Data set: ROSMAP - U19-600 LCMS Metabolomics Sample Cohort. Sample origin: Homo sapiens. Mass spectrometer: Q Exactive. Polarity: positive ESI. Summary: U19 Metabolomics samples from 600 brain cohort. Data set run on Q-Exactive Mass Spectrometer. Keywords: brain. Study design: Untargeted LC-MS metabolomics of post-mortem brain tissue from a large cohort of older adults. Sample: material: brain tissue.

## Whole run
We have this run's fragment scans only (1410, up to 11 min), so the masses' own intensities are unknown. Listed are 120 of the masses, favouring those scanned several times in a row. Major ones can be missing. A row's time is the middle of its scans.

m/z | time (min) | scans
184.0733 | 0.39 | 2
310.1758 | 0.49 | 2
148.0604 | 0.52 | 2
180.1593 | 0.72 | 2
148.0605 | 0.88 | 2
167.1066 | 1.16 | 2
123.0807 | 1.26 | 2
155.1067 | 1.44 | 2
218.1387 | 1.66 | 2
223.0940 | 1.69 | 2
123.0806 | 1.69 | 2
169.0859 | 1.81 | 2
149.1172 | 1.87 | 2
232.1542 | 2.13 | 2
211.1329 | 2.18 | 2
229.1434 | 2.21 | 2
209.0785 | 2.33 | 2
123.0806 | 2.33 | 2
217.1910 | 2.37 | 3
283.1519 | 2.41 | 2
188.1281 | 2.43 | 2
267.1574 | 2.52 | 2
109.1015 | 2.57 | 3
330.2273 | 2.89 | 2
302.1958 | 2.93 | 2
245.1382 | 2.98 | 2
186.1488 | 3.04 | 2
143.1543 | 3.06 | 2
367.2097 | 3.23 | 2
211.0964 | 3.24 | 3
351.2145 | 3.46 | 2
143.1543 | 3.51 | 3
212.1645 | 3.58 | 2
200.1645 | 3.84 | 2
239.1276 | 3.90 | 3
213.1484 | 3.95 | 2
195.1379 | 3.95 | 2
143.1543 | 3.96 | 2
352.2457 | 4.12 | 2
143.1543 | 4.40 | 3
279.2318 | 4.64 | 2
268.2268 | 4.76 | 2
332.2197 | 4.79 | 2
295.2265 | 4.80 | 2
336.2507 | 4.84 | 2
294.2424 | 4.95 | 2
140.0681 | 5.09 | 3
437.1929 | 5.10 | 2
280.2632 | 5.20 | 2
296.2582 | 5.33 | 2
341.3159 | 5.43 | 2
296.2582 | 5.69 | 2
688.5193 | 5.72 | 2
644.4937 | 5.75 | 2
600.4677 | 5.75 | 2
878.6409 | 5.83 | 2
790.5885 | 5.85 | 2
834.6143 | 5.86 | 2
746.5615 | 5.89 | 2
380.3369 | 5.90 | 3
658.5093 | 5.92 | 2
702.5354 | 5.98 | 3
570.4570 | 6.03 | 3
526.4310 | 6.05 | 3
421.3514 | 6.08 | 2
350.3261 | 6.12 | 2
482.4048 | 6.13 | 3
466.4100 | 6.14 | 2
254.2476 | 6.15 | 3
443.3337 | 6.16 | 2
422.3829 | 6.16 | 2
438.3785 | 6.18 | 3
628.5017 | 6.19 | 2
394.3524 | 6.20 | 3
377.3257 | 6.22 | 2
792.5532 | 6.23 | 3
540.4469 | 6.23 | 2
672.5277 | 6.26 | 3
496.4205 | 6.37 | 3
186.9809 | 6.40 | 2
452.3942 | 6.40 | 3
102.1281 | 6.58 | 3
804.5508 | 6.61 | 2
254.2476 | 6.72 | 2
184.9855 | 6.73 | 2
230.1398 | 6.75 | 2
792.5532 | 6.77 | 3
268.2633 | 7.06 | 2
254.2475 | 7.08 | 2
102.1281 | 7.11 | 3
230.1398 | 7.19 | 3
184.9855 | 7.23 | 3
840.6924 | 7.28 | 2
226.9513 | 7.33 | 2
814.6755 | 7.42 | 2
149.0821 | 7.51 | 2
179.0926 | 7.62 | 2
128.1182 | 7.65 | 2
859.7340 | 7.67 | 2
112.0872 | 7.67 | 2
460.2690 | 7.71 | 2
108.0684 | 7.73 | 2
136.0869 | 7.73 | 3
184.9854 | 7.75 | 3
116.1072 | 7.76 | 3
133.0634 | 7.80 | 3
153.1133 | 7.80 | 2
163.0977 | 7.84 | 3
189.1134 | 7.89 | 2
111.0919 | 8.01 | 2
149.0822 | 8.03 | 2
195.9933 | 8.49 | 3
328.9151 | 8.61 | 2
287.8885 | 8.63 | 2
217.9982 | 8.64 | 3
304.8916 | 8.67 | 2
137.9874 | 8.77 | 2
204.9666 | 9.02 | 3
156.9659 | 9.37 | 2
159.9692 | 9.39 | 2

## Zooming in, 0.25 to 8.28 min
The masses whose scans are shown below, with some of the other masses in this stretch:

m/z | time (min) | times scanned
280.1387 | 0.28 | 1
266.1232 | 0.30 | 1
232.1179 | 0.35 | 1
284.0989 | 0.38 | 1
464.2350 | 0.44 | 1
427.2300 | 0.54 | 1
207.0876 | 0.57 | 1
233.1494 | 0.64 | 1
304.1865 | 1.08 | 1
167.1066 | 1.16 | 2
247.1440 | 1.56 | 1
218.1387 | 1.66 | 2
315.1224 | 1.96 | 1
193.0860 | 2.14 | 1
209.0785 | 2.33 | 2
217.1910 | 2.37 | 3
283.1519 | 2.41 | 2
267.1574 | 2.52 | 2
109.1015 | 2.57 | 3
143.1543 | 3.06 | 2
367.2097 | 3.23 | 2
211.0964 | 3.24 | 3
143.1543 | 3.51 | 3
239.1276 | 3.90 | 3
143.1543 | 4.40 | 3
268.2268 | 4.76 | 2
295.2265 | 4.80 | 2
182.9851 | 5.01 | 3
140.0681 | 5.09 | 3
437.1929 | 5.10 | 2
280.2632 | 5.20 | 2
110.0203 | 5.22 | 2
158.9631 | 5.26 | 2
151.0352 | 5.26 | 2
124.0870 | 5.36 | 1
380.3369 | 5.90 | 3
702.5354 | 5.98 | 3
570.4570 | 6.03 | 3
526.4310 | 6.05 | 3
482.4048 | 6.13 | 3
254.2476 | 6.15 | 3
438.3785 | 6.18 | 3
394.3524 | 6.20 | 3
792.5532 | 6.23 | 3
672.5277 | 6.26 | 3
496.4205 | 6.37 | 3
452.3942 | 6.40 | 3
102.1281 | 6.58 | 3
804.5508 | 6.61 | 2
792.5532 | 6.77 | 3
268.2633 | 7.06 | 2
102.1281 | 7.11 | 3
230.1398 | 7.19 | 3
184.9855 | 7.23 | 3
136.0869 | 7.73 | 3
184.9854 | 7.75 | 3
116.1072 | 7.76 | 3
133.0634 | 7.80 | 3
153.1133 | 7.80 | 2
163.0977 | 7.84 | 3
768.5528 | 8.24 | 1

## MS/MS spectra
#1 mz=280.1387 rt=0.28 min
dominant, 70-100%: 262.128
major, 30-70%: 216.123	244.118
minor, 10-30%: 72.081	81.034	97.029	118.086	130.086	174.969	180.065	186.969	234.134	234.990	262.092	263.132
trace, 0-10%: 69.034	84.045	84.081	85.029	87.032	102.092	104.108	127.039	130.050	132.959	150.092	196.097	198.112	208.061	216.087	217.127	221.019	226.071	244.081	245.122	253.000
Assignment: Peaks explained: 262.128 C11H20NO6+, 244.118 C11H18NO5+, 216.123 C10H18NO4+. Likely formula C11H21NO7 ([M+H]+, ion C11H22NO7+).
Ranked candidates for C11H21NO7 [M+H]+:
  N-(1-Deoxy-1-fructosyl)valine, CC(C)C(NCC1(O)OC(CO)C(O)C1O)C(=O)O, p=0.15
  CC(C)C(NCC(=O)C(O)C(O)C(O)CO)C(=O)O, p=0.08
  N-(1-deoxy-fructopyranos-1-yl)-valine betaine, CC(C)C(NCC1(O)OCC(O)C(O)C1O)C(=O)O, p=0.07
  other, p=0.70

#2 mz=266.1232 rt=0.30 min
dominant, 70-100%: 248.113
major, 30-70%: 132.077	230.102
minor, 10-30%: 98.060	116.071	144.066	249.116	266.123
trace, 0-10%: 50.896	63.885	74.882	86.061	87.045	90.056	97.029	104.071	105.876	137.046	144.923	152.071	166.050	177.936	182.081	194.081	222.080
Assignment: Assigned ions: 248.113 C10H18NO6+, 230.102 C10H16NO5+. Likely formula C10H19NO7 ([M+H]+, ion C10H20NO7+).
Ranked candidates for C10H19NO7 [M+H]+:
  1-[(3-carboxypropyl)amino]-1-deoxy-fructofuranose, O=C(O)CCCNCC1(O)OC(CO)C(O)C1O, p=0.13
  O=CC(NCCCC(=O)O)C(O)C(O)C(O)CO (in silico), p=0.05
  O=C(O)CCCNCC(=O)C(O)C(O)C(O)CO, p=0.04
  other, p=0.78

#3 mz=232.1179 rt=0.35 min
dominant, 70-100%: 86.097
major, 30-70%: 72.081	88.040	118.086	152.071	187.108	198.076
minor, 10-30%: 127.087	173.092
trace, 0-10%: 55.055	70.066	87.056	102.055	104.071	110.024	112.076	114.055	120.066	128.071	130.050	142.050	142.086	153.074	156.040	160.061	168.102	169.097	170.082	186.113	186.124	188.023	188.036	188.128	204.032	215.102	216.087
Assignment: Assigned ions: 152.071 C8H10NO2+, 86.097 C5H12N+, 72.081 C4H10N+. Likely formula C10H17NO5 ([M+H]+, ion C10H18NO5+).

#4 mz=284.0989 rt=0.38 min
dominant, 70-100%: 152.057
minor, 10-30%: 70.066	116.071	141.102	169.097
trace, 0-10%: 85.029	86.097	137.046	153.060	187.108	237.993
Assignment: Fragments: 169.097 C8H13N2O2+, 152.057 C5H6N5O+, 141.102 C7H13N2O+, 116.071 C5H10NO2+, 85.029 C4H5O2+, 70.066 C4H8N+. Likely formula C10H13N5O5 ([M+H]+, ion C10H14N5O5+). Class: Purine nucleosides.
Ranked candidates for C10H13N5O5 [M+H]+:
  Guanosine, Nc1nc2c(ncn2C2OC(CO)C(O)C2O)c(=O)[nH]1, p=0.18
  Crotonoside, Nc1nc(O)nc2c1ncn2C1OC(CO)C(O)C1O, p=0.04
  other, p=0.78

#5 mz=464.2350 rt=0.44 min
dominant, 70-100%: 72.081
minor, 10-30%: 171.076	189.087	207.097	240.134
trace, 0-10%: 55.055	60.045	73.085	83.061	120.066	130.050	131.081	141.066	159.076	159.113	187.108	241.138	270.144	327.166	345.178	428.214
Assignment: Fragments: 240.134 C11H18N3O3+, 72.081 C4H10N+. Likely formula C18H33N5O9 ([M+H]+, ion C18H34N5O9+). Class: Polypeptides.
Ranked candidates for C18H33N5O9 [M+H]+:
  CC(N)C(=O)NC(CO)C(=O)NC(C(=O)NC(CO)C(=O)NC(C(=O)O)C(C)O)C(C)C (in silico), p=0.12
  other, p=0.88

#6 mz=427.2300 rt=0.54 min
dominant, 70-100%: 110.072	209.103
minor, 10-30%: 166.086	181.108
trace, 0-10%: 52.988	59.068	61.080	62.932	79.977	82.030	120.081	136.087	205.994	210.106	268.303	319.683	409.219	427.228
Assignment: Peaks explained: 209.103 C9H13N4O2+, 110.072 C5H8N3+. Likely formula C18H30N6O6 ([M+H]+, ion C18H31N6O6+). Class: Polypeptides.
Ranked candidates for C18H30N6O6 [M+H]+:
  CCC(C)C(NC(=O)C(CO)NC(=O)C(Cc1cnc[nH]1)NC(=O)C(C)N)C(=O)O, p=0.04
  CC(C)CC(NC(=O)C(CO)NC(=O)C(C)NC(=O)C(N)Cc1cnc[nH]1)C(=O)O (in silico), p=0.04
  CCC(C)C(NC(=O)C(CO)NC(=O)C(C)NC(=O)C(N)Cc1cnc[nH]1)C(=O)O (in silico), p=0.03
  other, p=0.89

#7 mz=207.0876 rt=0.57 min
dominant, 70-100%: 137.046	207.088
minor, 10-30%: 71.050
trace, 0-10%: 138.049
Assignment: Fragment formulas: 137.046 C5H5N4O+, 71.050 C4H7O+. Likely formula C9H10N4O2 ([M+H]+, ion C9H11N4O2+). Class: Imidazopyrimidines.
Ranked candidates for C9H10N4O2 [M+H]+:
  CC(=O)CCn1cnc2c(=O)[nH]cnc21 (in silico), p=0.13
  CC(=O)CCn1cnc2nc[nH]c(=O)c21 (in silico), p=0.07
  9-(oxolan-2-yl)-1H-purin-6-one, O=c1[nH]cnc2c1ncn2C1CCCO1, p=0.04
  other, p=0.76

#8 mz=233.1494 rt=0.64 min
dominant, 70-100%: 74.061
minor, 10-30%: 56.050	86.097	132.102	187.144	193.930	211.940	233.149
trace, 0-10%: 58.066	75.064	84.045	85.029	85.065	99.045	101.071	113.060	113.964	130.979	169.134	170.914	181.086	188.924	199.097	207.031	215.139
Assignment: Peaks explained: 187.144 C9H19N2O2+, 132.102 C6H14NO2+, 86.097 C5H12N+, 74.061 C3H8NO+. Likely formula C10H20N2O4 ([M+H]+, ion C10H21N2O4+). Class: Carboxylic acids and derivatives.
Ranked candidates for C10H20N2O4 [M+H]+:
  Threonylleucine, CC(C)CC(NC(=O)C(N)C(C)O)C(=O)O, p=0.18
  Thr-Ile, CCC(C)C(NC(=O)C(N)C(C)O)C(=O)O, p=0.05
  other, p=0.77

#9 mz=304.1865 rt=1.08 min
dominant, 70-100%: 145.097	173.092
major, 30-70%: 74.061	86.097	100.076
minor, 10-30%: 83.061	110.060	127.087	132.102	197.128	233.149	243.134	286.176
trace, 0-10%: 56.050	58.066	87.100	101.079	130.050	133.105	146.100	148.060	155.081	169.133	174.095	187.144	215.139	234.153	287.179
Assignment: Fragments: 173.092 C7H13N2O3+, 145.097 C6H13N2O2+, 100.076 C5H10NO+, 74.061 C3H8NO+. Likely formula C13H25N3O5 ([M+H]+, ion C13H26N3O5+). Class: Polypeptides.
Ranked candidates for C13H25N3O5 [M+H]+:
  Ala-Thr-Leu, CC(C)CC(NC(=O)C(NC(=O)C(C)N)C(C)O)C(=O)O, p=0.11
  Thr-Ala-Leu, CC(C)CC(NC(=O)C(C)NC(=O)C(N)C(C)O)C(=O)O, p=0.06
  Ala-Thr-Ile, CCC(C)C(NC(=O)C(NC(=O)C(C)N)C(C)O)C(=O)O, p=0.04
  other, p=0.79

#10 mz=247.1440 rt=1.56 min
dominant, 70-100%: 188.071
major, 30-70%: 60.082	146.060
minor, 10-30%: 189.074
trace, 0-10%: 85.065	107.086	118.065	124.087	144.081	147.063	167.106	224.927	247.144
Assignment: The precursor loses C3H9N (trimethylamine) to 188.071. Characteristic ions: 60.082 protonated trimethylamine. Putatively Hypaphorine (C14H18N2O2, [M+H]+): C[N+](C)(C)C(Cc1c[nH]c2ccccc12)C(=O)[O-]

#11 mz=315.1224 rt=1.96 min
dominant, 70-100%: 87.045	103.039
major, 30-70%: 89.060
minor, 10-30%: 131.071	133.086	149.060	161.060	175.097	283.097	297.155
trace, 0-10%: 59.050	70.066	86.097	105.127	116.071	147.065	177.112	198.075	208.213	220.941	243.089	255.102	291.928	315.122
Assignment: Assigned ions: 103.039 C4H7O3+, 87.045 C4H7O2+. Tentative composition C18H19O5+.

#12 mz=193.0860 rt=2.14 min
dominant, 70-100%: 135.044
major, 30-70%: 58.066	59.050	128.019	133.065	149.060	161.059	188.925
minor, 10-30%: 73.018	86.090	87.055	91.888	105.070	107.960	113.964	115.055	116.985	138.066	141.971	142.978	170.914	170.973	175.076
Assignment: Fragment formulas: 161.059 C10H9O2+, 149.060 C9H9O2+, 135.044 C8H7O2+, 133.065 C9H9O+, 105.070 C8H9+, 59.050 C3H7O+. Composition C11H13O3+; not identified further.

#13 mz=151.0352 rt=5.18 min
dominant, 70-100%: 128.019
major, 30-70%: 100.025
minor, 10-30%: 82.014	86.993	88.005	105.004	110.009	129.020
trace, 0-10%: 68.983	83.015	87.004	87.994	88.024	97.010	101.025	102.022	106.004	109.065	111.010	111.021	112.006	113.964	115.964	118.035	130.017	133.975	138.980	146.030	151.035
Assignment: Likely magnesium adduct ion: MgC5H7N2O2+.

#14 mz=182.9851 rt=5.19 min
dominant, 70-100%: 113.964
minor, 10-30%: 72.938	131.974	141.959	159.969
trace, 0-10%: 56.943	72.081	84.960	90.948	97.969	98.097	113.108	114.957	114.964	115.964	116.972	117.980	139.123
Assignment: Likely inorganic or metal-containing ion.

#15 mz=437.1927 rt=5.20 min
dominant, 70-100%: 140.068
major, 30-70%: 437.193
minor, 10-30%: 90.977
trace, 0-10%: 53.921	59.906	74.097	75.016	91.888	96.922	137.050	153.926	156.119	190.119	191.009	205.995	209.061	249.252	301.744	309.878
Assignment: Tentative composition C24H30NaO6+. This ion alone may not settle the call. Some main peaks are unassigned, so the spectrum may be mixed.

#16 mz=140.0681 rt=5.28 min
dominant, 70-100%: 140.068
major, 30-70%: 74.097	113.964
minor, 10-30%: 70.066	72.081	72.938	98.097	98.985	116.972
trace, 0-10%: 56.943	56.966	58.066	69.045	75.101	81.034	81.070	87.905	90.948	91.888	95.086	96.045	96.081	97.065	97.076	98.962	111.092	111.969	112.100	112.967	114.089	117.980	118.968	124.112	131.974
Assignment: Tentative composition C5H11NNaO2+. May be an in-source fragment.

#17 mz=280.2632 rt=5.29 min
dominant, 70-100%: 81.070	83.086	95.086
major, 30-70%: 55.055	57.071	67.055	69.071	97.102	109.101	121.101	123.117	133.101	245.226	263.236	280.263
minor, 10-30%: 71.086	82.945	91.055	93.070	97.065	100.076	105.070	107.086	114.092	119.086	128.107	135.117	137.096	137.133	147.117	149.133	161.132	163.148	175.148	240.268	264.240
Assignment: Neutral losses: NH3 to 263.236, H2O + NH3 to 245.226. Peaks explained: 263.236 C18H31O+, 109.101 C8H13+, 95.086 C7H11+, 83.086 C6H11+, 81.070 C6H9+, 69.071 C5H9+. Tentatively the lipid FA 18:2 amide (C18H33NO, [M+H]+).

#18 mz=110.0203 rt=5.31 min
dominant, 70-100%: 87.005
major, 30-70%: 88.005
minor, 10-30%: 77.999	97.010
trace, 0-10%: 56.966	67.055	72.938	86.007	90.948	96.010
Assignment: Likely inorganic or metal-containing ion.

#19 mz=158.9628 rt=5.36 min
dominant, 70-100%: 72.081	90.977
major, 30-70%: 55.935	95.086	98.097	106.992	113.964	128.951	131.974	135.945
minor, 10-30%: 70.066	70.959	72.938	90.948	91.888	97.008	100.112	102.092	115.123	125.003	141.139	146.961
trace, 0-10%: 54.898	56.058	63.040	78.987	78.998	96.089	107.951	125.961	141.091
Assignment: Unknown.

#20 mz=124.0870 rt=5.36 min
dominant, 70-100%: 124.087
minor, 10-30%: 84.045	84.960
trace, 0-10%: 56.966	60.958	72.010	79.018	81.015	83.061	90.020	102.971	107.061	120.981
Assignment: Tentative composition C6H10N3+. This scan alone may not settle the call.

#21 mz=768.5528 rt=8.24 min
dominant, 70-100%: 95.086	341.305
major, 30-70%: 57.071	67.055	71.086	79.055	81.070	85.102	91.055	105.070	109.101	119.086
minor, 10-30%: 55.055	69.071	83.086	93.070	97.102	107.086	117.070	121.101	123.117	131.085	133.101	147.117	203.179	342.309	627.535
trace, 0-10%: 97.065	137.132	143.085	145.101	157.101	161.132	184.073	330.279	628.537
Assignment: Fragment formulas: 341.305 C21H41O3+, 95.086 C7H11+. Composition C43H79NO8P+; not identified further. Class: Glycerophospholipids.

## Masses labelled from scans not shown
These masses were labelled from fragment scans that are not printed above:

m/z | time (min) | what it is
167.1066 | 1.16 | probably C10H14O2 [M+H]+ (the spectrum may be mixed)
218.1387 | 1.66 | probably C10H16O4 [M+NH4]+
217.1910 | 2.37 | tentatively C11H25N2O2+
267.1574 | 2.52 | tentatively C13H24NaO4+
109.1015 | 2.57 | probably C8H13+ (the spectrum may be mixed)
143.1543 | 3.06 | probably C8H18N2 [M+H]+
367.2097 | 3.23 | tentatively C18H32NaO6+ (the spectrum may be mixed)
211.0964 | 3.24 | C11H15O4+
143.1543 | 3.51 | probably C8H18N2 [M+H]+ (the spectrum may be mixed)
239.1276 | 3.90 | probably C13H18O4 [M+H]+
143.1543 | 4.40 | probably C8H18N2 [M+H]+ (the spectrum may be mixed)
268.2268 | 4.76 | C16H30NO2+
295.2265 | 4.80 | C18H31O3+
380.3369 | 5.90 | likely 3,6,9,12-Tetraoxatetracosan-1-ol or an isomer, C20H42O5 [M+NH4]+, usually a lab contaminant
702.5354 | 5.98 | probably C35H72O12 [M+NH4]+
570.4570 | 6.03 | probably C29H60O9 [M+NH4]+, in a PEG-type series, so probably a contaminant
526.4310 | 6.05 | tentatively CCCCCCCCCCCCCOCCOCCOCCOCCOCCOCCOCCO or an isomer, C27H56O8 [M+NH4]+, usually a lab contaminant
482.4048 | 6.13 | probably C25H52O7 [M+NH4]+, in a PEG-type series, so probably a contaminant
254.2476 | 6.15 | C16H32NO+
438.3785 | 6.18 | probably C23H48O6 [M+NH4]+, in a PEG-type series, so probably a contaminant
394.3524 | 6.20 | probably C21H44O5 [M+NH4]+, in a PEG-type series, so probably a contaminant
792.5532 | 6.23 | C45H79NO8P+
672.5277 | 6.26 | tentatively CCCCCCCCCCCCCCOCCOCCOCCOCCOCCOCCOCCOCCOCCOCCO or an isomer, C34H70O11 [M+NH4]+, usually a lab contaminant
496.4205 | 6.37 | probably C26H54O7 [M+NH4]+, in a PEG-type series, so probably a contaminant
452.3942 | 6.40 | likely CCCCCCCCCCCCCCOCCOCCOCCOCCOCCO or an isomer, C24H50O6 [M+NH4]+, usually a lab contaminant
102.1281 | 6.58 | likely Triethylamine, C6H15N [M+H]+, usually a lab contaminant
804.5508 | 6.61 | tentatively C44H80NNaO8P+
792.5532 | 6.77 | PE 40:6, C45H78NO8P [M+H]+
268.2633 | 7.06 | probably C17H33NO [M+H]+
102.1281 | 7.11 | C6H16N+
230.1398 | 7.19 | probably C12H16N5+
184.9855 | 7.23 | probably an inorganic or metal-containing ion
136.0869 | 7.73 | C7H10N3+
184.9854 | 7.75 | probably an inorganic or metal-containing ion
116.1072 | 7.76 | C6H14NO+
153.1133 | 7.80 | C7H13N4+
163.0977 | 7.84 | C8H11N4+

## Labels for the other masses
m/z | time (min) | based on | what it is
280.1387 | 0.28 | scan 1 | probably C11H21NO7 [M+H]+
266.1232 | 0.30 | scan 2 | probably C10H19NO7 [M+H]+
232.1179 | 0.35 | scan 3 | probably C10H17NO5 [M+H]+
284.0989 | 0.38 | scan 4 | probably C10H13N5O5 [M+H]+
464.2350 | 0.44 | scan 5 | probably C18H33N5O9 [M+H]+
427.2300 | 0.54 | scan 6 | probably C18H30N6O6 [M+H]+
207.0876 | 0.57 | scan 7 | probably C9H10N4O2 [M+H]+
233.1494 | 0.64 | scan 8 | probably C10H20N2O4 [M+H]+
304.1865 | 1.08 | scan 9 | probably C13H25N3O5 [M+H]+
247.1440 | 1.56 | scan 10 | putatively Hypaphorine, C14H18N2O2 [M+H]+
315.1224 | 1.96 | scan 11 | tentatively C18H19O5+
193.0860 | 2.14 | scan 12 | C11H13O3+
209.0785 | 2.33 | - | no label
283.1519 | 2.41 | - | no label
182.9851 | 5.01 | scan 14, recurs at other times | probably an inorganic or metal-containing ion (perhaps background, or a peak's tail)
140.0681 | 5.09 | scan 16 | tentatively C5H11NNaO2+
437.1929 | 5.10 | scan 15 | tentatively C24H30NaO6+ (the spectrum may be mixed)
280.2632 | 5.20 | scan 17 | tentatively FA 18:2 amide, C18H33NO [M+H]+
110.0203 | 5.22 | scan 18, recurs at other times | probably an inorganic or metal-containing ion (perhaps background, or a peak's tail)
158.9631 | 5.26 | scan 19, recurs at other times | no label (perhaps background, or a peak's tail)
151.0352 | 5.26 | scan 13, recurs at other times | probably a magnesium adduct ion (perhaps background, or a peak's tail)
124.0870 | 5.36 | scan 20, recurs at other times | tentatively C6H10N3+ (perhaps background, or a peak's tail)
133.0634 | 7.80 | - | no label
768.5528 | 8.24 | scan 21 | C43H79NO8P+